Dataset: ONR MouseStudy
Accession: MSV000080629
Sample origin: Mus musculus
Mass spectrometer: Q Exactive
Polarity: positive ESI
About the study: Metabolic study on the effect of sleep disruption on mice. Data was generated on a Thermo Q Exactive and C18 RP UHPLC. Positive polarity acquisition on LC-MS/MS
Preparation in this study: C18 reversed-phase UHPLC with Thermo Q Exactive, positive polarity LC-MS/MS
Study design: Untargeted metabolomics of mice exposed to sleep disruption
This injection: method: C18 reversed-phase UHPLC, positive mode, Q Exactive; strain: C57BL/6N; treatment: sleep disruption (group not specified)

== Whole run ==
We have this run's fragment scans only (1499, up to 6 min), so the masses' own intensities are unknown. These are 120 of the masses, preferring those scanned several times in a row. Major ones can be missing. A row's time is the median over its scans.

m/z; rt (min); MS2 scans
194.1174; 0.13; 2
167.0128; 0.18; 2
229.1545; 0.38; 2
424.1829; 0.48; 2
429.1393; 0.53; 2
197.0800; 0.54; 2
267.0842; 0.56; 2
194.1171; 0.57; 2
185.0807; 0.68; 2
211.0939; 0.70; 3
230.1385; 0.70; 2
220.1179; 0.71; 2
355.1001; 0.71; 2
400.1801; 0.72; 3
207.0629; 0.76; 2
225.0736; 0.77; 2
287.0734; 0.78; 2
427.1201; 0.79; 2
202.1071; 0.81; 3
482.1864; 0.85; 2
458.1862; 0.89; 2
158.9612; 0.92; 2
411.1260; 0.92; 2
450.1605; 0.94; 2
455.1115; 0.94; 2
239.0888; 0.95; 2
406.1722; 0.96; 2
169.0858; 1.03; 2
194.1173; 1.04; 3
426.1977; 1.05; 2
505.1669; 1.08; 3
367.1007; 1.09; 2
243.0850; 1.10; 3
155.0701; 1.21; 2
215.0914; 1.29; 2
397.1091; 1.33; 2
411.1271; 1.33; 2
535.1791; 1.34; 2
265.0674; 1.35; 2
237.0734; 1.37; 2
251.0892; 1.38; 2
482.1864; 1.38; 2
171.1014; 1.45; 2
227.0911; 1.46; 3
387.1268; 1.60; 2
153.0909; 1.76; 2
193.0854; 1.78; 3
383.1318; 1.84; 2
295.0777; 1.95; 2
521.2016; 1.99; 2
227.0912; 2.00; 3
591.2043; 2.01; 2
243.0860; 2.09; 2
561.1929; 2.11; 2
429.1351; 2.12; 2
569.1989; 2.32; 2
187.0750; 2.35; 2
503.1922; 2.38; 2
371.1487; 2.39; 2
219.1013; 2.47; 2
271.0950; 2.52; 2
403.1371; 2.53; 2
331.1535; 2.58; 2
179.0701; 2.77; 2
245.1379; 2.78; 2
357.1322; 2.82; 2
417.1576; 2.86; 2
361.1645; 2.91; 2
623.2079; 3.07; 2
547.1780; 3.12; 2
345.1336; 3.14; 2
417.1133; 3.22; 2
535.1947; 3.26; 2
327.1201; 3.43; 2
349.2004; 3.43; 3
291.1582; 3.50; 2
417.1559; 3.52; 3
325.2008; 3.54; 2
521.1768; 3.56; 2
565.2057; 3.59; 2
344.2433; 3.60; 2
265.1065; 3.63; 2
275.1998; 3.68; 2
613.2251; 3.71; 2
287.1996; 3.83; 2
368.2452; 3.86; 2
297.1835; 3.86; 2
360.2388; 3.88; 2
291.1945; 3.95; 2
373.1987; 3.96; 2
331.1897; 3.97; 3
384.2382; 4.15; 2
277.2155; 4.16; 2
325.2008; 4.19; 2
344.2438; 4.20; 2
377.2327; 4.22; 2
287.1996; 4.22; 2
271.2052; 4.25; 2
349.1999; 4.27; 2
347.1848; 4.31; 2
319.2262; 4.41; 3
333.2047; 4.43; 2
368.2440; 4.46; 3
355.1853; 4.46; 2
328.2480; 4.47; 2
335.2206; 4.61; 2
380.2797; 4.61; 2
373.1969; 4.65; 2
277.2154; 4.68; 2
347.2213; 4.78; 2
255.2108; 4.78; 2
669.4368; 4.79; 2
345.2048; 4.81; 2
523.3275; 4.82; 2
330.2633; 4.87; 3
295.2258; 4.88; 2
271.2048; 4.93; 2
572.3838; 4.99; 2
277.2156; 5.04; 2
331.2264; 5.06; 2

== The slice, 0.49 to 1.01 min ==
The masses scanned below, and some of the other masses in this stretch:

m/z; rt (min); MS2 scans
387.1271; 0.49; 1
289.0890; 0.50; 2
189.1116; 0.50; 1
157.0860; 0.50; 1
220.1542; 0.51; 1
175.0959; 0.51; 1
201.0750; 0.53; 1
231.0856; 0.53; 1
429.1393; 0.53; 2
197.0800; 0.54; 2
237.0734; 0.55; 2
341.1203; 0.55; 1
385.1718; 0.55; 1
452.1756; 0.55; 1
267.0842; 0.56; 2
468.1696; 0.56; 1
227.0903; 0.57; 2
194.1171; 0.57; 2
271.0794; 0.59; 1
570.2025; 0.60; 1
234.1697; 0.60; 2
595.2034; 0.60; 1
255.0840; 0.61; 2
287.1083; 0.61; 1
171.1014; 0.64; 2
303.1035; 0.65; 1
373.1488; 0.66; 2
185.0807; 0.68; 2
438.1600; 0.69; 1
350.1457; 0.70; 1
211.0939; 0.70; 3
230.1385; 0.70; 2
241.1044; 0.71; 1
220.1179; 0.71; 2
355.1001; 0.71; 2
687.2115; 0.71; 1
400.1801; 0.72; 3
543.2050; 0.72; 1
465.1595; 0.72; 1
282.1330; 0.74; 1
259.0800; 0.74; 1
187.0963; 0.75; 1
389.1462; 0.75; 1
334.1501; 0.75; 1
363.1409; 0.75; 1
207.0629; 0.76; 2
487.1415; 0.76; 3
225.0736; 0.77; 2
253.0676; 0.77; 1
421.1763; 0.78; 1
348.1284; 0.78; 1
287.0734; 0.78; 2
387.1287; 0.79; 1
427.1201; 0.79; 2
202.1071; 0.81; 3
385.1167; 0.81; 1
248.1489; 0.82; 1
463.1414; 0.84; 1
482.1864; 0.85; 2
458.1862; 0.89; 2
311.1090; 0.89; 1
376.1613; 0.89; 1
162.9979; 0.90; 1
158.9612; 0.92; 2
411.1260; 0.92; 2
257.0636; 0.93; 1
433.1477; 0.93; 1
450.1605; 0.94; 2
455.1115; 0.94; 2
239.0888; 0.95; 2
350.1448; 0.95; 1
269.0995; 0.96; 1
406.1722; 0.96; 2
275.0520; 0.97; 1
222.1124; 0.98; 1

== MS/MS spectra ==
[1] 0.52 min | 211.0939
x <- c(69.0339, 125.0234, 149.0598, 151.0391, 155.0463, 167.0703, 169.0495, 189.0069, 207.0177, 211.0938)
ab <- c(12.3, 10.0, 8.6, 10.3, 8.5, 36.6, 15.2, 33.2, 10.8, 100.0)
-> The ion is C9H16NaO4+. Another ion of the same compound would help confirm this.

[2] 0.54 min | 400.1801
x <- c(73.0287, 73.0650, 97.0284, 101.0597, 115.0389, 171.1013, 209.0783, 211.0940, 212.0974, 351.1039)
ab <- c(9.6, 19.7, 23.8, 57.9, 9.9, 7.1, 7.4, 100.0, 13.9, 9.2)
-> Tentative composition C15H30NO11+. This scan alone may not settle the call.

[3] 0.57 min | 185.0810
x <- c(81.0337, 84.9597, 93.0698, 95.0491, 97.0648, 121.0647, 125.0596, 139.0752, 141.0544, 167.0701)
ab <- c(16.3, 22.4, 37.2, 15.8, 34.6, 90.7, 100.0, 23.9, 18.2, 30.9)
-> The ion is C9H13O4+.

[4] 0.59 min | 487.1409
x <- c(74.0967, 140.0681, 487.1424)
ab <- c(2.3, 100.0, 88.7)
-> The ion is C19H28NaO13+. Another ion of the same compound would help confirm this. Some main peaks are unassigned, so the spectrum may be mixed.

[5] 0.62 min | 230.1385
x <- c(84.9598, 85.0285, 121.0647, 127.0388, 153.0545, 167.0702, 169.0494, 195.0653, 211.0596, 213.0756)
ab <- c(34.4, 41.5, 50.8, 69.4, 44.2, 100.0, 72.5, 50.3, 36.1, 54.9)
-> C11H20NO4+; most likely C11H16O4 as [M+NH4]+. No structure assigned.

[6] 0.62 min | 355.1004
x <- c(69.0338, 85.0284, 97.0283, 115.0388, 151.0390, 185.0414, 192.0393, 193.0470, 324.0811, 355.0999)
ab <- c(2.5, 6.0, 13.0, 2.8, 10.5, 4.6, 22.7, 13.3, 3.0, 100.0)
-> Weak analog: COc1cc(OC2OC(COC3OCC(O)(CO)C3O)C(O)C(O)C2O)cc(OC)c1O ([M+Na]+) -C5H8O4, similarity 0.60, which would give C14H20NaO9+. Ranked ion formulas (unconfirmed): C14H20NaO9+, score 0.17. Neutral losses: C6H10O5 to 193.0470. Fragments with one fitting formula: 115.0388 C5H7O3+, 97.0283 C5H5O2+, 85.0284 C4H5O2+, 69.0338 C4H5O+.

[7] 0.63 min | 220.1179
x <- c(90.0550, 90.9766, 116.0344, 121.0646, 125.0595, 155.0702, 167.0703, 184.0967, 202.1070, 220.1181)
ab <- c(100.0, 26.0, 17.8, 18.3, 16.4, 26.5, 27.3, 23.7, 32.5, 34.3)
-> The ion is C9H18NO5+.

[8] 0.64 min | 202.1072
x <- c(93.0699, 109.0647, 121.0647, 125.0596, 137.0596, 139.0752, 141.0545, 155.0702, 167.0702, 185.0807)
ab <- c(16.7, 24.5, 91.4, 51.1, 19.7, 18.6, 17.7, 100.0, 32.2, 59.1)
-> The ion is C9H16NO4+.

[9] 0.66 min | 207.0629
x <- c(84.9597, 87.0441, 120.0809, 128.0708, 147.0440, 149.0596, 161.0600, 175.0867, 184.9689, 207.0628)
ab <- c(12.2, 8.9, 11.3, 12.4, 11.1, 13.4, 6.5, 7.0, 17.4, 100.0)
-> Fragments with one fitting formula: 128.0708 C6H10NO2+, 87.0441 C4H7O2+.

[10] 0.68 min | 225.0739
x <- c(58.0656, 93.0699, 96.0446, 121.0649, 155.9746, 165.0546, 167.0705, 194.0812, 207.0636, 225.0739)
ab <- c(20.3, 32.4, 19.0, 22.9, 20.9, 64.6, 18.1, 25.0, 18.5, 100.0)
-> Tentative composition C9H14NaO5+. Another ion of the same compound would help confirm this.

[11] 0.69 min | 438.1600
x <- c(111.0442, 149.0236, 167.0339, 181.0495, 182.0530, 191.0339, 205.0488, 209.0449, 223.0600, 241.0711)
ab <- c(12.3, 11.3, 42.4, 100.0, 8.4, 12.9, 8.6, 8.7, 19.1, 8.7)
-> C17H28NO12+; most likely C17H24O12 as [M+NH4]+. No structure assigned. Likely class: Prenol lipids.
Chance of each structure for C17H24O12 [M+NH4]+: COC(=O)C1=COC(OC2OC(CO)C(O)C(O)C2O)C(=CCO)C1CC(=O)O: 0.15 | COC(=O)C1=COC(OC2OC(CO)C(O)C(O)C2O)C(C2CO2)C1CC(=O)O: 0.11 | COC(=O)C1=COC(OC2OC(CO)C(O)C(O)C2O)C(=CCO)C1C(=O)OC: 0.05 | none of these: 0.69

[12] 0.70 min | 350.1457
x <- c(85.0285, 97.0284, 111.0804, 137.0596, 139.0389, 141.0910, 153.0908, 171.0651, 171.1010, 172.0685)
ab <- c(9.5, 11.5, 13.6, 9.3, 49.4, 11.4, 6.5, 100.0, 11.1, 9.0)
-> C14H24NO9+; most likely C14H20O9 as [M+NH4]+. No structure assigned. Likely class: Organooxygen compounds.
Chance of each structure for C14H20O9 [M+NH4]+: Koaburaside, COc1cc(OC2OC(CO)C(O)C(O)C2O)cc(OC)c1O: 0.23 | Leonuriside A, COc1cc(O)cc(OC)c1OC1OC(CO)C(O)C(O)C1O: 0.10 | COc1ccc(O)c(OC2OC(CO)C(O)C(O)C2O)c1OC: 0.05 | none of these: 0.62

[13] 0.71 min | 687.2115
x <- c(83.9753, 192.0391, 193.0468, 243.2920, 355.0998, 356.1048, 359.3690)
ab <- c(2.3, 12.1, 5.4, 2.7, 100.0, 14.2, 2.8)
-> Comes out with scan 12, and the two masses fit one molecule, C14H20O9, as [M+NH4]+ there and [2M+Na]+ here. The ion is then C28H40NaO18+.

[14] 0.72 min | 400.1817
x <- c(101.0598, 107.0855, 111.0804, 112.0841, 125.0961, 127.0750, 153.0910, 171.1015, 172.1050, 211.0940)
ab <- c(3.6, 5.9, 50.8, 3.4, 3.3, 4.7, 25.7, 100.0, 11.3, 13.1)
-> C15H30NO11+; most likely C15H26O11 as [M+NH4]+. No structure assigned.

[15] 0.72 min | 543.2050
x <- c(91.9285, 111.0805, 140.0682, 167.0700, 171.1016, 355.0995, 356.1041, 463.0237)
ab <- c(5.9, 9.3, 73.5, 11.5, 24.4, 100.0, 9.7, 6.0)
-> Fragments with one fitting formula: 171.1016 C9H15O3+, 111.0805 C7H11O+.

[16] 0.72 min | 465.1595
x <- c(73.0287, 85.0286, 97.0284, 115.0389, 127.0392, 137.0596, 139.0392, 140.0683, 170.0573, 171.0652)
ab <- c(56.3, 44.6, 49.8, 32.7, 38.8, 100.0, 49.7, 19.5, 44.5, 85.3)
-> The ion is C19H29O13+.

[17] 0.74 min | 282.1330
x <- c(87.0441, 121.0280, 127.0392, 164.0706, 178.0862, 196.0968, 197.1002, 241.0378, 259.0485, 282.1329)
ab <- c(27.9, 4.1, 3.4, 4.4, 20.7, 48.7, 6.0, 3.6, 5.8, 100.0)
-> C14H20NO5+; most likely C14H19NO5 as [M+H]+. No structure assigned.
Chance of each structure for C14H19NO5 [M+H]+: Sanfetrinem, COC1CCCC2C1=C(C(=O)O)N1C(=O)C(C(C)O)C21: 0.52 | COC1CCC2C(=C(C(=O)O)N3C(=O)C(C(C)O)C23)C1: 0.08 | none of these: 0.40

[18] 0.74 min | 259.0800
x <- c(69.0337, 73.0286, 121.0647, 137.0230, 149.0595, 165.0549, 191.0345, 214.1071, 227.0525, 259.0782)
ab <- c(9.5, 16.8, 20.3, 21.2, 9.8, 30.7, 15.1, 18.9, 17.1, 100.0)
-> Fragments with one fitting formula: 73.0286 C3H5O2+, 69.0337 C4H5O+.

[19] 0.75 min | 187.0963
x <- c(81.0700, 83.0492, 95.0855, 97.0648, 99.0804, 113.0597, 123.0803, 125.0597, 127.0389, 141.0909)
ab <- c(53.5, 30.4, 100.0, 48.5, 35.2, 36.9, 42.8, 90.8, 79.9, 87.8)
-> C9H15O4+; most likely C9H14O4 as [M+H]+. No structure assigned.

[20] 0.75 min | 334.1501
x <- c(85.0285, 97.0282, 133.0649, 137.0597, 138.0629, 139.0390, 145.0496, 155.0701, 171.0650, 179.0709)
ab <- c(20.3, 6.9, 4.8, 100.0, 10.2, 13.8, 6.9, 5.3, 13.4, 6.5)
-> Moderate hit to 2-Hydroxy-4-(2-hydroxyethyl)phenyl-beta-D-glucopyranoside, OCCc1ccc(OC2OC(CO)C(O)C(O)C2O)c(O)c1; C14H20O8 as [M+NH4]+. The formula is firmer than the structure. Class: Organooxygen compounds.

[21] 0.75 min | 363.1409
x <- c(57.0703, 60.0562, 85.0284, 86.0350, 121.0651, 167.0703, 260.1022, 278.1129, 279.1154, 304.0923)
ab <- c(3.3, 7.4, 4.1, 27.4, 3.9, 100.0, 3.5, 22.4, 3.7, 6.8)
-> No confident match or formula.

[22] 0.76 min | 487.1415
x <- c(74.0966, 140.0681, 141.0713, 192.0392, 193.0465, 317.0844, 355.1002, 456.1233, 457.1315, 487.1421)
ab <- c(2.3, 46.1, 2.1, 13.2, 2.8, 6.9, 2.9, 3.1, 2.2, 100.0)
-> Tentative composition C19H28NaO13+.

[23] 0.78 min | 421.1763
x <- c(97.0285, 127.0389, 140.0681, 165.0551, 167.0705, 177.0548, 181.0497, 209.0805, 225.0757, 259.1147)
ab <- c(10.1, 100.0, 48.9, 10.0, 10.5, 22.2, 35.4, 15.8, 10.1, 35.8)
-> Fragments with one fitting formula: 127.0389 C6H7O3+, 97.0285 C5H5O2+.

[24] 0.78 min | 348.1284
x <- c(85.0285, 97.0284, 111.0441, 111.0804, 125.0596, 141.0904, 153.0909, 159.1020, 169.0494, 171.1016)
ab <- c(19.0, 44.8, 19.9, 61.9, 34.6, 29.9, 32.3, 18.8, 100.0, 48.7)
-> C14H22NO9+; most likely C14H18O9 as [M+NH4]+. No structure assigned. Likely class: Organooxygen compounds. This scan alone may not settle the call.
Chance of each structure for C14H18O9 [M+NH4]+: O=C(O)Cc1ccc(O)c(OC2OC(CO)C(O)C(O)C2O)c1: 0.14 | O=C(O)Cc1ccc(O)cc1OC1OC(CO)C(O)C(O)C1O: 0.12 | Phenylacetic acid + 2O, O-Hex, O=C(O)Cc1cc(O)ccc1OC1OC(CO)C(O)C(O)C1O: 0.04 | O=C(O)Cc1ccc(OC2OC(CO)C(O)C(O)C2O)c(O)c1 (in silico): 0.04 | none of these: 0.66

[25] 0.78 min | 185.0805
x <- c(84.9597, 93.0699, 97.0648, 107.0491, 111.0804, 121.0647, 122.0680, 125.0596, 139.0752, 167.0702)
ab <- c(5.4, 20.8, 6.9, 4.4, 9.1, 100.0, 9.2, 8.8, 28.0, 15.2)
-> Level 3: related to the [M+H]+ ion of Hydroxyphenyllactic acid, O=C(O)C(O)Cc1ccc(O)cc1, with +H2 (+2.0157 Da). 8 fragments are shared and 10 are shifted. Formula C9H12O4, [M+H]+. The scaffold is a hypothesis.

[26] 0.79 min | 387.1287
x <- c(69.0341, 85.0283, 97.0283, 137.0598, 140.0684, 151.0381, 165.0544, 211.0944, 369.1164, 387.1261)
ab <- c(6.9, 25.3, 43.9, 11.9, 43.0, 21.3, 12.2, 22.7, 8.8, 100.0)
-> Tentative composition C17H23O10+.

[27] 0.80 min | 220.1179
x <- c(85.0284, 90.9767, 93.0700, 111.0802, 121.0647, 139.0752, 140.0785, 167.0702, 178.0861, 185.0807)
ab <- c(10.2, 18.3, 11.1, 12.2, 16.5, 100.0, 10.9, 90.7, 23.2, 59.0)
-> C9H18NO5+; most likely C9H14O5 as [M+NH4]+. No structure assigned.
Chance of each structure for C9H14O5 [M+NH4]+: 4-oxononanedioic acid, O=C(O)CCCCC(=O)CCC(=O)O: 0.06 | 5-oxononanedioic acid, O=C(O)CCCC(=O)CCCC(=O)O: 0.05 | none of these: 0.89

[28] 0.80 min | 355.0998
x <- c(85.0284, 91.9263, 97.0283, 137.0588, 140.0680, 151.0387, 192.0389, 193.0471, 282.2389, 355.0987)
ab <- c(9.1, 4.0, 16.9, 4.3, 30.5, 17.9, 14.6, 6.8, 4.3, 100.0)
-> Comes out with scan 12, and the two masses fit one molecule, C14H20O9, as [M+NH4]+ there and [M+Na]+ here. So this ion is probably C14H20NaO9+.

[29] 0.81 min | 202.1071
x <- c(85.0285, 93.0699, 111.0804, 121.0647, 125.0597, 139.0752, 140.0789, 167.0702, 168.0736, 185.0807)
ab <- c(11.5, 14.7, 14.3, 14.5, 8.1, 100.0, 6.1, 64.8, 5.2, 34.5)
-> C9H16NO4+; most likely C9H12O4 as [M+NH4]+. No structure assigned.
Chance of each structure for C9H12O4 [M+NH4]+: 6-(5-oxooxolan-2-yl)oxan-2-one, O=C1CCCC(C2CCC(=O)O2)O1: 0.07 | CC1(C2CCC(=O)O2)CCC(=O)O1 (in silico): 0.03 | none of these: 0.90

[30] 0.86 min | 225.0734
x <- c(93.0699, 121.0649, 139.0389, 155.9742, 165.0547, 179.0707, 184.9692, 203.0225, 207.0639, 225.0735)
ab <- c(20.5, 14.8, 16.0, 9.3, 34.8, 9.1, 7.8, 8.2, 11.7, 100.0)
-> Appears at about the same time as scan 27, and together they fit one molecule, C9H14O5, as [M+NH4]+ there and [M+Na]+ here. The ion is then C9H14NaO5+.

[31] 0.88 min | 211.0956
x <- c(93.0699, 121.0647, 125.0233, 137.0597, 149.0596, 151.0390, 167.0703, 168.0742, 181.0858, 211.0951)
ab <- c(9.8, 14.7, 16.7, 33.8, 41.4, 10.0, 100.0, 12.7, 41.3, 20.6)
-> The ion is C11H15O4+. This scan alone may not settle the call.

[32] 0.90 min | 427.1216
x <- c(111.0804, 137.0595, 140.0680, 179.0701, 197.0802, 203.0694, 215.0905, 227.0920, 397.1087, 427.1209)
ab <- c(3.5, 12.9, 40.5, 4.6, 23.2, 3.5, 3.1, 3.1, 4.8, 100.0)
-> Fragments with one fitting formula: 111.0804 C7H11O+.

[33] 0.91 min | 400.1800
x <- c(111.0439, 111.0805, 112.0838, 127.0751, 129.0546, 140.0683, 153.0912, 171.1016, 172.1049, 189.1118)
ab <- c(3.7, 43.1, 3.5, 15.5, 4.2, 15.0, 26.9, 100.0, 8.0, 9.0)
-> C15H30NO11+; most likely C15H26O11 as [M+NH4]+. No structure assigned. Likely class: Fatty Acyls.

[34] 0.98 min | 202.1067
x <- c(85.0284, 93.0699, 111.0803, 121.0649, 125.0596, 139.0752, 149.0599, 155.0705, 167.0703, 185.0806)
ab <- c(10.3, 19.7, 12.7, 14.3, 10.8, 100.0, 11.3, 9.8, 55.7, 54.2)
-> C9H16NO4+; most likely C9H12O4 as [M+NH4]+. No structure assigned.
Chance of each structure for C9H12O4 [M+NH4]+: 6-(5-oxooxolan-2-yl)oxan-2-one, O=C1CCCC(C2CCC(=O)O2)O1: 0.07 | CC1(C2CCC(=O)O2)CCC(=O)O1 (in silico): 0.03 | none of these: 0.90

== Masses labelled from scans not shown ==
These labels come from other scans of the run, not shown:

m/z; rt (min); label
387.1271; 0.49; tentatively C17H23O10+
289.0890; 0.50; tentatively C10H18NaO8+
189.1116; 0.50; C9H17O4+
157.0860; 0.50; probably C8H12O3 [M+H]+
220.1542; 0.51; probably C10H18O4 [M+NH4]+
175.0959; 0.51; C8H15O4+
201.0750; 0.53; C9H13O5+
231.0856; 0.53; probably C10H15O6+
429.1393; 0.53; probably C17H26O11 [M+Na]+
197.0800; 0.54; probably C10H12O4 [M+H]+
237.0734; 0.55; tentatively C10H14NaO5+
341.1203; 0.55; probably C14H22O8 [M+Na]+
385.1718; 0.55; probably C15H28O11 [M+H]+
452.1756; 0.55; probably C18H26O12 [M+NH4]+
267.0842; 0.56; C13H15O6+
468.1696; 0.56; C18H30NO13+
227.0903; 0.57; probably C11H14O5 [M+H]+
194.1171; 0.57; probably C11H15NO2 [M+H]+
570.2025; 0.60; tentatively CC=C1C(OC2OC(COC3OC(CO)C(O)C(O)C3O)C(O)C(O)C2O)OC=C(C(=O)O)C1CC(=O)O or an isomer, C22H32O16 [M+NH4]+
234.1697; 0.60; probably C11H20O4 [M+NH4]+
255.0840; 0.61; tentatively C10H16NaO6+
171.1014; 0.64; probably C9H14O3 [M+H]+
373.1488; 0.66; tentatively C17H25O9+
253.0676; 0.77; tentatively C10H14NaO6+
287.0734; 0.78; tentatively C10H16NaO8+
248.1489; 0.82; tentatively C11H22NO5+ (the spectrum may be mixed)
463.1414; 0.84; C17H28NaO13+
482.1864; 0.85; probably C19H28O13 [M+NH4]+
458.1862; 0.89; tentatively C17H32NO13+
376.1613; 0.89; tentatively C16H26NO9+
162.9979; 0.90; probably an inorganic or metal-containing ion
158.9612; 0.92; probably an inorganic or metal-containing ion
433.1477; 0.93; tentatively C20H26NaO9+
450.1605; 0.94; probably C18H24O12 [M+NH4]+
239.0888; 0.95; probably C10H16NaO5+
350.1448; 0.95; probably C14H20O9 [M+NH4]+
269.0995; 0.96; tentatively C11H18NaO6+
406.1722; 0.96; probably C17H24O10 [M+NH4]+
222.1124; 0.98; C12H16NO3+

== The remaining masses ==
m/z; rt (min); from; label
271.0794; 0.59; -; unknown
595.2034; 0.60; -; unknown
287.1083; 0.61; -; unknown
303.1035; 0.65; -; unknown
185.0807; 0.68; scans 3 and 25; probably C9H12O4 [M+H]+
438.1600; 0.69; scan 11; probably C17H24O12 [M+NH4]+
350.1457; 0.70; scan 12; probably C14H20O9 [M+NH4]+
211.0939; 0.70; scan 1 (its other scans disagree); probably C9H16NaO4+
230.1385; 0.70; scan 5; probably C11H16O4 [M+NH4]+
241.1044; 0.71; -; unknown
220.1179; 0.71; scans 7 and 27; probably C9H14O5 [M+NH4]+
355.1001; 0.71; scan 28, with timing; probably [M+Na]+ of the molecule that gives 350.1457 (C14H20O9)
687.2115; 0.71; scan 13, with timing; probably [2M+Na]+ of the molecule that gives 350.1457 (C14H20O9)
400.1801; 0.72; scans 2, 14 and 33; probably C15H26O11 [M+NH4]+
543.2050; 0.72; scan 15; unknown
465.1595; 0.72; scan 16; C19H29O13+
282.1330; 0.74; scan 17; probably C14H19NO5 [M+H]+
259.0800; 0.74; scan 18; unknown
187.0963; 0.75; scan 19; probably C9H14O4 [M+H]+
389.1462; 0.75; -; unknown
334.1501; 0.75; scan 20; tentatively 2-Hydroxy-4-(2-hydroxyethyl)phenyl-beta-D-glucopyranoside or an isomer, C14H20O8 [M+NH4]+
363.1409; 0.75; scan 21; unknown
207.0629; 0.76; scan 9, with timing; probably [M+Na]+ of the molecule that gives 185.0807 (C9H12O4)
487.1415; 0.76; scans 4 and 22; probably C19H28NaO13+ (the spectrum may be mixed)
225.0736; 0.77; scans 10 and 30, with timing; probably [M+Na]+ of the molecule that gives 220.1179 (C9H14O5)
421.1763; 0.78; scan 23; unknown
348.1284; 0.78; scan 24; probably C14H18O9 [M+NH4]+
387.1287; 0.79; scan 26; tentatively C17H23O10+
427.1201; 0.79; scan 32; unknown
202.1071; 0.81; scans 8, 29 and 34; probably C9H12O4 [M+NH4]+
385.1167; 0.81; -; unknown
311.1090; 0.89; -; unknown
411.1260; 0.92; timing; probably [M+Na]+ of the molecule that gives 406.1722 (C17H24O10)
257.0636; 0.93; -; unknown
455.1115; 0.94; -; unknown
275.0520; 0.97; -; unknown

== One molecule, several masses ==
- At 0.68 min, 2 masses probably come from one molecule, C9H12O4: 185.0807 [M+H]+ and 207.0629 [M+Na]+.
- At 0.70 min, 3 masses probably come from one molecule, C14H20O9: 350.1457 [M+NH4]+, 355.1001 [M+Na]+ and 687.2115 [2M+Na]+.
- At 0.71 min, 2 masses probably come from one molecule, C9H14O5: 220.1179 [M+NH4]+ and 225.0736 [M+Na]+.
- At 0.96 min, 2 masses probably come from one molecule, C17H24O10: 406.1722 [M+NH4]+ and 411.1260 [M+Na]+.